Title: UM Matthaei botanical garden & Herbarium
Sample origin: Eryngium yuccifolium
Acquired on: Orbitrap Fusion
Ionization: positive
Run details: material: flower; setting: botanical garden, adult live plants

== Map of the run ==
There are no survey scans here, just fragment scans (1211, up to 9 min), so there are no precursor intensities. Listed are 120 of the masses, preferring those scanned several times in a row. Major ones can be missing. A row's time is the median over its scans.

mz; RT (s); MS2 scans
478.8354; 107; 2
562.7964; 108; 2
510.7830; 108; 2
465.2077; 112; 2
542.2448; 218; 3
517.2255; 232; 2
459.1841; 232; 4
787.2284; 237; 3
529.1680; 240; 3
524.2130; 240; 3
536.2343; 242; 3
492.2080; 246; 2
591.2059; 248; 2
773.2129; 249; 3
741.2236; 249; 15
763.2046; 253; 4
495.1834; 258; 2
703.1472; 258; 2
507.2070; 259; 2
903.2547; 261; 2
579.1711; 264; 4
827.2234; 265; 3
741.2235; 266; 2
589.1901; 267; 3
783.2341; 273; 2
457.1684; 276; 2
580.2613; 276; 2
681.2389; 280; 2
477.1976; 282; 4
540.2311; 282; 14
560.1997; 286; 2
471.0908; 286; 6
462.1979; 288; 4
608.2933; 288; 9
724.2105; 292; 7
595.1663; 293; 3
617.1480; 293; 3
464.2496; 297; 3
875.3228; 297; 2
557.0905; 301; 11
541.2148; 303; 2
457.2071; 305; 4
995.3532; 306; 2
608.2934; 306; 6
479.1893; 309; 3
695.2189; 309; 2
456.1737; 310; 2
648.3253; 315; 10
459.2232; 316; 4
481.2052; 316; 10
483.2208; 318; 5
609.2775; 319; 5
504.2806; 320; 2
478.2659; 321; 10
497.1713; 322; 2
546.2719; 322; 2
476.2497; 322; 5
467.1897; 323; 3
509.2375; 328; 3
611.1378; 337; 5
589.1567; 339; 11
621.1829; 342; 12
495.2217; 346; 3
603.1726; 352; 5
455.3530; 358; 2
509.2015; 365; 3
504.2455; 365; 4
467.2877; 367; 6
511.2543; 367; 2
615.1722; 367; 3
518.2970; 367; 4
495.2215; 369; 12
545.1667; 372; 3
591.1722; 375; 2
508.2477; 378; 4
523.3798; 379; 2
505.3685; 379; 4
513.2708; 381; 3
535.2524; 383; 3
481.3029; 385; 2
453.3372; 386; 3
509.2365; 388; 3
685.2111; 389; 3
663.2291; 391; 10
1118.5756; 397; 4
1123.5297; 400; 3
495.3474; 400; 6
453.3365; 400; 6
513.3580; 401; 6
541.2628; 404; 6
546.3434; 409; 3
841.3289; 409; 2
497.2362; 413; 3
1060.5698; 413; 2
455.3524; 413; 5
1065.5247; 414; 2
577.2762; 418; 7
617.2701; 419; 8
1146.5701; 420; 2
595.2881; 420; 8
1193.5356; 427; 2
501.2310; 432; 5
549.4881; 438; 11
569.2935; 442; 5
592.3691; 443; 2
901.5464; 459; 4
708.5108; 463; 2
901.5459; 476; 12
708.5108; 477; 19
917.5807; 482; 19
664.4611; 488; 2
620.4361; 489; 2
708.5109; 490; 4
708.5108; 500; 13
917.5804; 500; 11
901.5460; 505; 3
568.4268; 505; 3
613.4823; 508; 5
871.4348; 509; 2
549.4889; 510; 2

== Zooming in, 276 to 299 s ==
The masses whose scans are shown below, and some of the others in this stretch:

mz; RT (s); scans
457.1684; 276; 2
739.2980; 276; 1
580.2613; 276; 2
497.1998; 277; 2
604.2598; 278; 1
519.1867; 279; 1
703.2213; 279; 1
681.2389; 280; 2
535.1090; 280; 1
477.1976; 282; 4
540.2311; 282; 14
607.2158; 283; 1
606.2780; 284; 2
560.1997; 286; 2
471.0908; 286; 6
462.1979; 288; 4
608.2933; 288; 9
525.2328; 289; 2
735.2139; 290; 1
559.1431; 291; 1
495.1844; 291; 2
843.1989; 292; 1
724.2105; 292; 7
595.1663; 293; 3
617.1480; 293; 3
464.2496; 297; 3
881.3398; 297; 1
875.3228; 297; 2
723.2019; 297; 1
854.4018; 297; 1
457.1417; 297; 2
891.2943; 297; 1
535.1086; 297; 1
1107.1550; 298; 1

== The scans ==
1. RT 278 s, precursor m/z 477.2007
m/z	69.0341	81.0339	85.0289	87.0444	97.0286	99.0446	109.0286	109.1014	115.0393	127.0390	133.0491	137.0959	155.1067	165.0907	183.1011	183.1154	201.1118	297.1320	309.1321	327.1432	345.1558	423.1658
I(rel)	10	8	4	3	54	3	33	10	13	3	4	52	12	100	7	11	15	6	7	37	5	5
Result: Fragments with one fitting formula: 115.0393 C5H7O3+, 109.1014 C8H13+, 109.0286 C6H5O2+, 97.0286 C5H5O2+, 69.0341 C4H5O+.

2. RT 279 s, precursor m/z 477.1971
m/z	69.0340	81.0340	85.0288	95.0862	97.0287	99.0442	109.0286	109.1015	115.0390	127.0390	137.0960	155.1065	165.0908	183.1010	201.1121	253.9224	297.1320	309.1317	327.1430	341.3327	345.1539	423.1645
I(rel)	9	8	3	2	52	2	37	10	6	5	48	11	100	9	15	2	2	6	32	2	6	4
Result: Peaks explained: 165.0908 C10H13O2+, 97.0287 C5H5O2+. Composition C21H33O12+; not identified further.

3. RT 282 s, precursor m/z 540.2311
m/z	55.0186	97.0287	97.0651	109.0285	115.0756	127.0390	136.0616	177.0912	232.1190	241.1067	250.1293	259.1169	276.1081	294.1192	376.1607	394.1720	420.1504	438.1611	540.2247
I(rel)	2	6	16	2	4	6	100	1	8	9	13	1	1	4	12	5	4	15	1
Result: Ion formula probably C28H34N3O8+. This scan alone may not settle the call.

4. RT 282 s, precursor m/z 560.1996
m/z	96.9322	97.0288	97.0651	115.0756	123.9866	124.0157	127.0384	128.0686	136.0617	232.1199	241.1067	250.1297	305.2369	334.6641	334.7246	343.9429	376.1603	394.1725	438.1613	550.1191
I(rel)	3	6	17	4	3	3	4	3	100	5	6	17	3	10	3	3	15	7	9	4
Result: Fragments with one fitting formula: 97.0651 C6H9O+, 97.0288 C5H5O2+.

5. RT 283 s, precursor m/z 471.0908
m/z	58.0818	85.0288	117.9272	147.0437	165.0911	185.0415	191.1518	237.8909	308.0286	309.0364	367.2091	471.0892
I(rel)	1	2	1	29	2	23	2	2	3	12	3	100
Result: Fragment formulas: 185.0415 C6H10NaO5+, 147.0437 C9H7O2+. [M+Na]+ of C21H20O11; probably Kaempferol-3-O-glucoside, O=c1c(OC2OC(CO)C(O)C(O)C2O)c(-c2ccc(O)cc2)oc2cc(O)cc(O)c12 or a near isomer. Likely class: Flavonoids.

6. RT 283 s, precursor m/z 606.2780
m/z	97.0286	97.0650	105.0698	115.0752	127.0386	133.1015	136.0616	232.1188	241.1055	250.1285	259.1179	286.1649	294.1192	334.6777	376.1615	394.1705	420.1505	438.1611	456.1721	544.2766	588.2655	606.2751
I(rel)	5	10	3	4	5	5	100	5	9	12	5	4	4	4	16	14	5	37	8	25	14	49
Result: Fragments with one fitting formula: 97.0650 C6H9O+.

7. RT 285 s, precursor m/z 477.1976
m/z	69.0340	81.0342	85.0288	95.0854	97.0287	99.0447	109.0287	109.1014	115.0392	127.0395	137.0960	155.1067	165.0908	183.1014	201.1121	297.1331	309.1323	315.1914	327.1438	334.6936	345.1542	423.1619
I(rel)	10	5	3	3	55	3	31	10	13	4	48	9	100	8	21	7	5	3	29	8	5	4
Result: Assigned ions: 327.1438 C16H23O7+, 201.1121 C10H17O4+, 165.0908 C10H13O2+, 137.0960 C9H13O+, 109.0287 C6H5O2+, 97.0287 C5H5O2+. Composition C21H33O12+; not identified further.

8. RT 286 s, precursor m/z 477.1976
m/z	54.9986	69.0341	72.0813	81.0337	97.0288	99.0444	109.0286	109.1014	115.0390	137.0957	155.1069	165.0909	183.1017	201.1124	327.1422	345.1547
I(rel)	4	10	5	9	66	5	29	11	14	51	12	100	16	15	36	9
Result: Composition C21H33O12+; not identified further.

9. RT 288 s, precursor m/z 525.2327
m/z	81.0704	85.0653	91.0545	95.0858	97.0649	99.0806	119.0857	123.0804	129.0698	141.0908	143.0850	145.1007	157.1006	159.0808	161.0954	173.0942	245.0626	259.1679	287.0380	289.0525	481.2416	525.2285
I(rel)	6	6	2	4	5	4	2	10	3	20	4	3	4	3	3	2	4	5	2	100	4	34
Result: Likely formula C24H38O11 ([M+Na]+, ion C24H38NaO11+). This scan alone may not settle the call.

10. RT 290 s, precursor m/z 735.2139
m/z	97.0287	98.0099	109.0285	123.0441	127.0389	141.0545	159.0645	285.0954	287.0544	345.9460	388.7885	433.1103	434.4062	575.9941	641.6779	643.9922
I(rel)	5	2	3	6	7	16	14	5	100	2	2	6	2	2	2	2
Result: Assigned product ions: 287.0544 C15H11O6+, 159.0645 C7H11O4+, 141.0545 C7H9O3+, 127.0389 C6H7O3+. Likely formula C34H38O18 ([M+H]+, ion C34H39O18+).

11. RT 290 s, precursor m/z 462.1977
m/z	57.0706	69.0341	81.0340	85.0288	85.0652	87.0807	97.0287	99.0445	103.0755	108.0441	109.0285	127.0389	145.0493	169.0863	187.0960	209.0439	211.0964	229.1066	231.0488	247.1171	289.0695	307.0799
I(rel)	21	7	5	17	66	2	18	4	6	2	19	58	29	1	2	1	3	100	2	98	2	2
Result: Fragments: 247.1171 C11H19O6+, 229.1066 C11H17O5+. Ion formula probably C20H32NO11+.

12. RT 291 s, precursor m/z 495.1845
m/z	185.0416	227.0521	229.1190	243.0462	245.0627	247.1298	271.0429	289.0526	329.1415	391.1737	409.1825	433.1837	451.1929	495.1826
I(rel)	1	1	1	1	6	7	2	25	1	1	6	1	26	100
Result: Ranked ion formulas (unconfirmed): C22H32NaO11+ 0.28.

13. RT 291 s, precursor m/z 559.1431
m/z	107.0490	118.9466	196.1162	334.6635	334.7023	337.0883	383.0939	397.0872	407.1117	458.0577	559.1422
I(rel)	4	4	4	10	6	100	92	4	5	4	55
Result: Ion formula probably C27H27O13+. This scan alone may not settle the call.

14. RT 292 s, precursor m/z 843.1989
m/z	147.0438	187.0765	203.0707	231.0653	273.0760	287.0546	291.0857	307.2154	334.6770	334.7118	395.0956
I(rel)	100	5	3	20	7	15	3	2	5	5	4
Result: Fragment formulas: 231.0653 C13H11O4+, 147.0438 C9H7O2+. Composition C39H39O21+; not identified further. Likely class: Flavonoids.

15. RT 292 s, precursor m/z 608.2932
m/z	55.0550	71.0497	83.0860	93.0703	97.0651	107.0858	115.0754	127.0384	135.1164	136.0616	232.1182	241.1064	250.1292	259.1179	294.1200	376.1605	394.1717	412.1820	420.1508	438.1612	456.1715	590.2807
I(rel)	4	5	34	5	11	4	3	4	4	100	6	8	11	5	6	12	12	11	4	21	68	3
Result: Ion formula probably C27H46NO14+. This scan alone may not settle the call.

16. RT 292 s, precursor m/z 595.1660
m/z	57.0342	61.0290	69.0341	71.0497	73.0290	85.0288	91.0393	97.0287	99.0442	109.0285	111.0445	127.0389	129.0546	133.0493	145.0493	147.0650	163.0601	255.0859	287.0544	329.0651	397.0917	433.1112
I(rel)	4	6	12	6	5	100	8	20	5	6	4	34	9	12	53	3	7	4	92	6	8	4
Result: Fragments: 287.0544 C15H11O6+, 145.0493 C6H9O4+, 127.0389 C6H7O3+, 85.0288 C4H5O2+. Tentative: Kaempferol-3-O-glucosyl(1-2)rhamnoside (C27H30O15, [M+H]+), CC1OC(Oc2c(-c3ccc(O)cc3)oc3cc(O)cc(O)c3c2=O)C(OC2OC(CO)C(O)C(O)C2O)C(O)C1O, or a close isomer. Ambiguous: Kaempferol-7-O-neohesperidoside (CC1OC(OC2C(Oc3c(-c4ccc(O)cc4)oc4cc(O)cc(O)c4c3=O)OC(CO)C(O)C2O)C(O)C(O)C1O) fits too. Compound class: Phenylpropanoids and polyketides > Flavonoids.

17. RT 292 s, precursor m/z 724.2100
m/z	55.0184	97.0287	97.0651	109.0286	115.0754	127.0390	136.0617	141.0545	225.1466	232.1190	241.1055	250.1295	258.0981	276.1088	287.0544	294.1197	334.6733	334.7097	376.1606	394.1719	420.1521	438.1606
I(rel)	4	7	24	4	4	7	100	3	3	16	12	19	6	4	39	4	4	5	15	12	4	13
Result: Fragments with one fitting formula: 97.0651 C6H9O+, 97.0287 C5H5O2+.

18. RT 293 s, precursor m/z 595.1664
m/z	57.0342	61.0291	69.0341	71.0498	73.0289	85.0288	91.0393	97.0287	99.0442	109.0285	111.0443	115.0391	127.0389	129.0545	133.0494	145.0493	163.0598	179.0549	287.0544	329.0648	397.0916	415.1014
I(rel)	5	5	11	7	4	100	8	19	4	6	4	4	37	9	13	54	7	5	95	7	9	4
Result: Peaks explained: 287.0544 C15H11O6+, 145.0493 C6H9O4+, 127.0389 C6H7O3+, 85.0288 C4H5O2+. C27H30O15, [M+H]+: Kaempferol-3-O-glucosyl(1-2)rhamnoside or an isomer (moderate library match). CC1OC(Oc2c(-c3ccc(O)cc3)oc3cc(O)cc(O)c3c2=O)C(OC2OC(CO)C(O)C(O)C2O)C(O)C1O The isomer Kaempferol-7-O-neohesperidoside (CC1OC(OC2C(Oc3c(-c4ccc(O)cc4)oc4cc(O)cc(O)c4c3=O)OC(CO)C(O)C2O)C(O)C(O)C1O) fits about as well. Compound class: Flavonoids.

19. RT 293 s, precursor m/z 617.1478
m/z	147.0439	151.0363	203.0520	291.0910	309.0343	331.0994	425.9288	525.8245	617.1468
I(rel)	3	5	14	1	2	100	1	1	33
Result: Appears at about the same time as scan 16, and the two masses fit one molecule, C27H30O15, as [M+H]+ there and [M+Na]+ here. From this scan alone: Assigned ions: 331.0994 C12H20NaO9+, 203.0520 C6H12NaO6+, 151.0363 C6H8NaO3+. [M+Na]+ of C27H30O15; probably kaempferol-3-O-rutinoside, CC1OC(OCC2OC(Oc3c(-c4ccc(O)cc4)oc4cc(O)cc(O)c4c3=O)C(O)C(O)C2O)C(O)C(O)C1O or a near isomer.
Chance of each structure for C27H30O15 [M+Na]+: kaempferol-3-O-rutinoside, CC1OC(OCC2OC(Oc3c(-c4ccc(O)cc4)oc4cc(O)cc(O)c4c3=O)C(O)C(O)C2O)C(O)C(O)C1O: 0.21 | Datiscetin-3-O-rutinoside, CC1OC(OCC2OC(Oc3c(-c4ccccc4O)oc4cc(O)cc(O)c4c3=O)C(O)C(O)C2O)C(O)C(O)C1O: 0.06 | not listed: 0.73

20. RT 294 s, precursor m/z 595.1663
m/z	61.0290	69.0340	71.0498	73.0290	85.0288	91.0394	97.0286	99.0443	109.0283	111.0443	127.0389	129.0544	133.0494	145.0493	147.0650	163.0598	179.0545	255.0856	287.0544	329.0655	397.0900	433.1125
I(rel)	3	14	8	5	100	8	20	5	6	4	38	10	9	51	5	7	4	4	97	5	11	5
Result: Appears at about the same time as scan 19, and together they fit one molecule, C27H30O15, as [M+Na]+ there and [M+H]+ here. Without that clue: Fragments: 287.0544 C15H11O6+, 85.0288 C4H5O2+. C27H30O15, [M+H]+: Kaempferol-3-O-glucosyl(1-2)rhamnoside or an isomer (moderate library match). CC1OC(Oc2c(-c3ccc(O)cc3)oc3cc(O)cc(O)c3c2=O)C(OC2OC(CO)C(O)C(O)C2O)C(O)C1O. Compound class: Phenylpropanoids and polyketides / Flavonoids.

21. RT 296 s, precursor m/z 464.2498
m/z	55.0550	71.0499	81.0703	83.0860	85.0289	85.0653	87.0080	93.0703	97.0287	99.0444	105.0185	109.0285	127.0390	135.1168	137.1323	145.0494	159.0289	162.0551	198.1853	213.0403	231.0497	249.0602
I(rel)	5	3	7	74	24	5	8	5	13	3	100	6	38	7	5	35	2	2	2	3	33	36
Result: Assigned product ions: 249.0602 C9H13O8+, 231.0497 C9H11O7+, 145.0494 C6H9O4+, 127.0390 C6H7O3+, 105.0185 C3H5O4+, 83.0860 C6H11+. Likely formula C21H34O10 ([M+NH4]+, ion C21H38NO10+).

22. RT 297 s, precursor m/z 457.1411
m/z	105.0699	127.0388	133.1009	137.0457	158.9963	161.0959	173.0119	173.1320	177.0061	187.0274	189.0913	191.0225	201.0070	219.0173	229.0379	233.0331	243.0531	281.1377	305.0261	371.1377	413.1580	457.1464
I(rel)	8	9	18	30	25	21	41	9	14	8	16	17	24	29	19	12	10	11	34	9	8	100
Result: Fragments with one fitting formula: 173.1320 C13H17+, 133.1009 C10H13+, 105.0699 C8H9+.

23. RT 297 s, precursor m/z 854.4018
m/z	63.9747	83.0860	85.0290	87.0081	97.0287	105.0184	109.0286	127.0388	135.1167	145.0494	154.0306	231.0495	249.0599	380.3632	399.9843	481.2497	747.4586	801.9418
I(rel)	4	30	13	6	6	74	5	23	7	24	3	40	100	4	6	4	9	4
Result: Ion formula probably C38H64NO20+.

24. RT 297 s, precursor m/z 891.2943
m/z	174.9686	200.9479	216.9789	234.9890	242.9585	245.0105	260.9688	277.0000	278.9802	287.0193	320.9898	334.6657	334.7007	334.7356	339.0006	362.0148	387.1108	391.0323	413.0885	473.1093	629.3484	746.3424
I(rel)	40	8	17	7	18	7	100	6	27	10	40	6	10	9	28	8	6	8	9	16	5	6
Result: Ion formula probably C42H51O21+. Another ion of the same compound would help confirm this. Much of the strong signal is not assigned to this ion.

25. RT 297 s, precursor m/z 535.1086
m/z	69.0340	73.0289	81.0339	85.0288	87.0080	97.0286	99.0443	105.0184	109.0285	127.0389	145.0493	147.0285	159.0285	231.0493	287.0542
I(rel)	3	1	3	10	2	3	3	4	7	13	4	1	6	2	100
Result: Assigned ions: 287.0542 C15H11O6+, 127.0389 C6H7O3+, 85.0288 C4H5O2+. [M+H]+ of C24H22O14; probably UNII-Y21Y84KXUM, O=C(O)CC(=O)OCC1OC(Oc2c(-c3ccc(O)cc3)oc3cc(O)cc(O)c3c2=O)C(O)C(O)C1O or a near isomer. Likely class: Flavonoids.

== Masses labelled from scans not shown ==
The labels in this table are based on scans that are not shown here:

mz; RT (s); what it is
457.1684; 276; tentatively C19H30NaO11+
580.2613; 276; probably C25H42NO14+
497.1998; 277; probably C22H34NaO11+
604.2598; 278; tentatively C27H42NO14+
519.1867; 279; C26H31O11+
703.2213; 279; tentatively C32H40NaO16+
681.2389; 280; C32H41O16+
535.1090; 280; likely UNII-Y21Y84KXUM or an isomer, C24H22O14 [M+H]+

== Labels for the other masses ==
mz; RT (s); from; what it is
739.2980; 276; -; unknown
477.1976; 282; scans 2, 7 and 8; C21H33O12+
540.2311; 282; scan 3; tentatively C28H34N3O8+
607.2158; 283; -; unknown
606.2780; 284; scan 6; unknown
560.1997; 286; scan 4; unknown
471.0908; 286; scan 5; likely Kaempferol-3-O-glucoside or an isomer, C21H20O11 [M+Na]+
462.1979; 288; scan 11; tentatively C20H32NO11+
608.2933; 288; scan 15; tentatively C27H46NO14+
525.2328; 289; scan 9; probably C24H38O11 [M+Na]+
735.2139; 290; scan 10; probably C34H38O18 [M+H]+
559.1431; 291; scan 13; tentatively C27H27O13+
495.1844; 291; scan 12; unknown
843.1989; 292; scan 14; C39H39O21+
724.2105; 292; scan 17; unknown
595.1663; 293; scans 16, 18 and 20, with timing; tentatively Kaempferol-3-O-glucosyl(1-2)rhamnoside or an isomer, C27H30O15 [M+H]+, though it may just be [M+H]+ of the molecule that gives 617.1480 (likely kaempferol-3-O-rutinoside or an isomer)
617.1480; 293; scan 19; likely kaempferol-3-O-rutinoside or an isomer, C27H30O15 [M+Na]+
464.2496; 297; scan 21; probably C21H34O10 [M+NH4]+
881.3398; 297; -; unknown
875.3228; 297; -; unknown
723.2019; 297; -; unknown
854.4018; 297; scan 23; tentatively C38H64NO20+
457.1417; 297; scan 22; unknown
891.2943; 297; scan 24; tentatively C42H51O21+ (the spectrum may be mixed)
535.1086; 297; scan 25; likely UNII-Y21Y84KXUM or an isomer, C24H22O14 [M+H]+
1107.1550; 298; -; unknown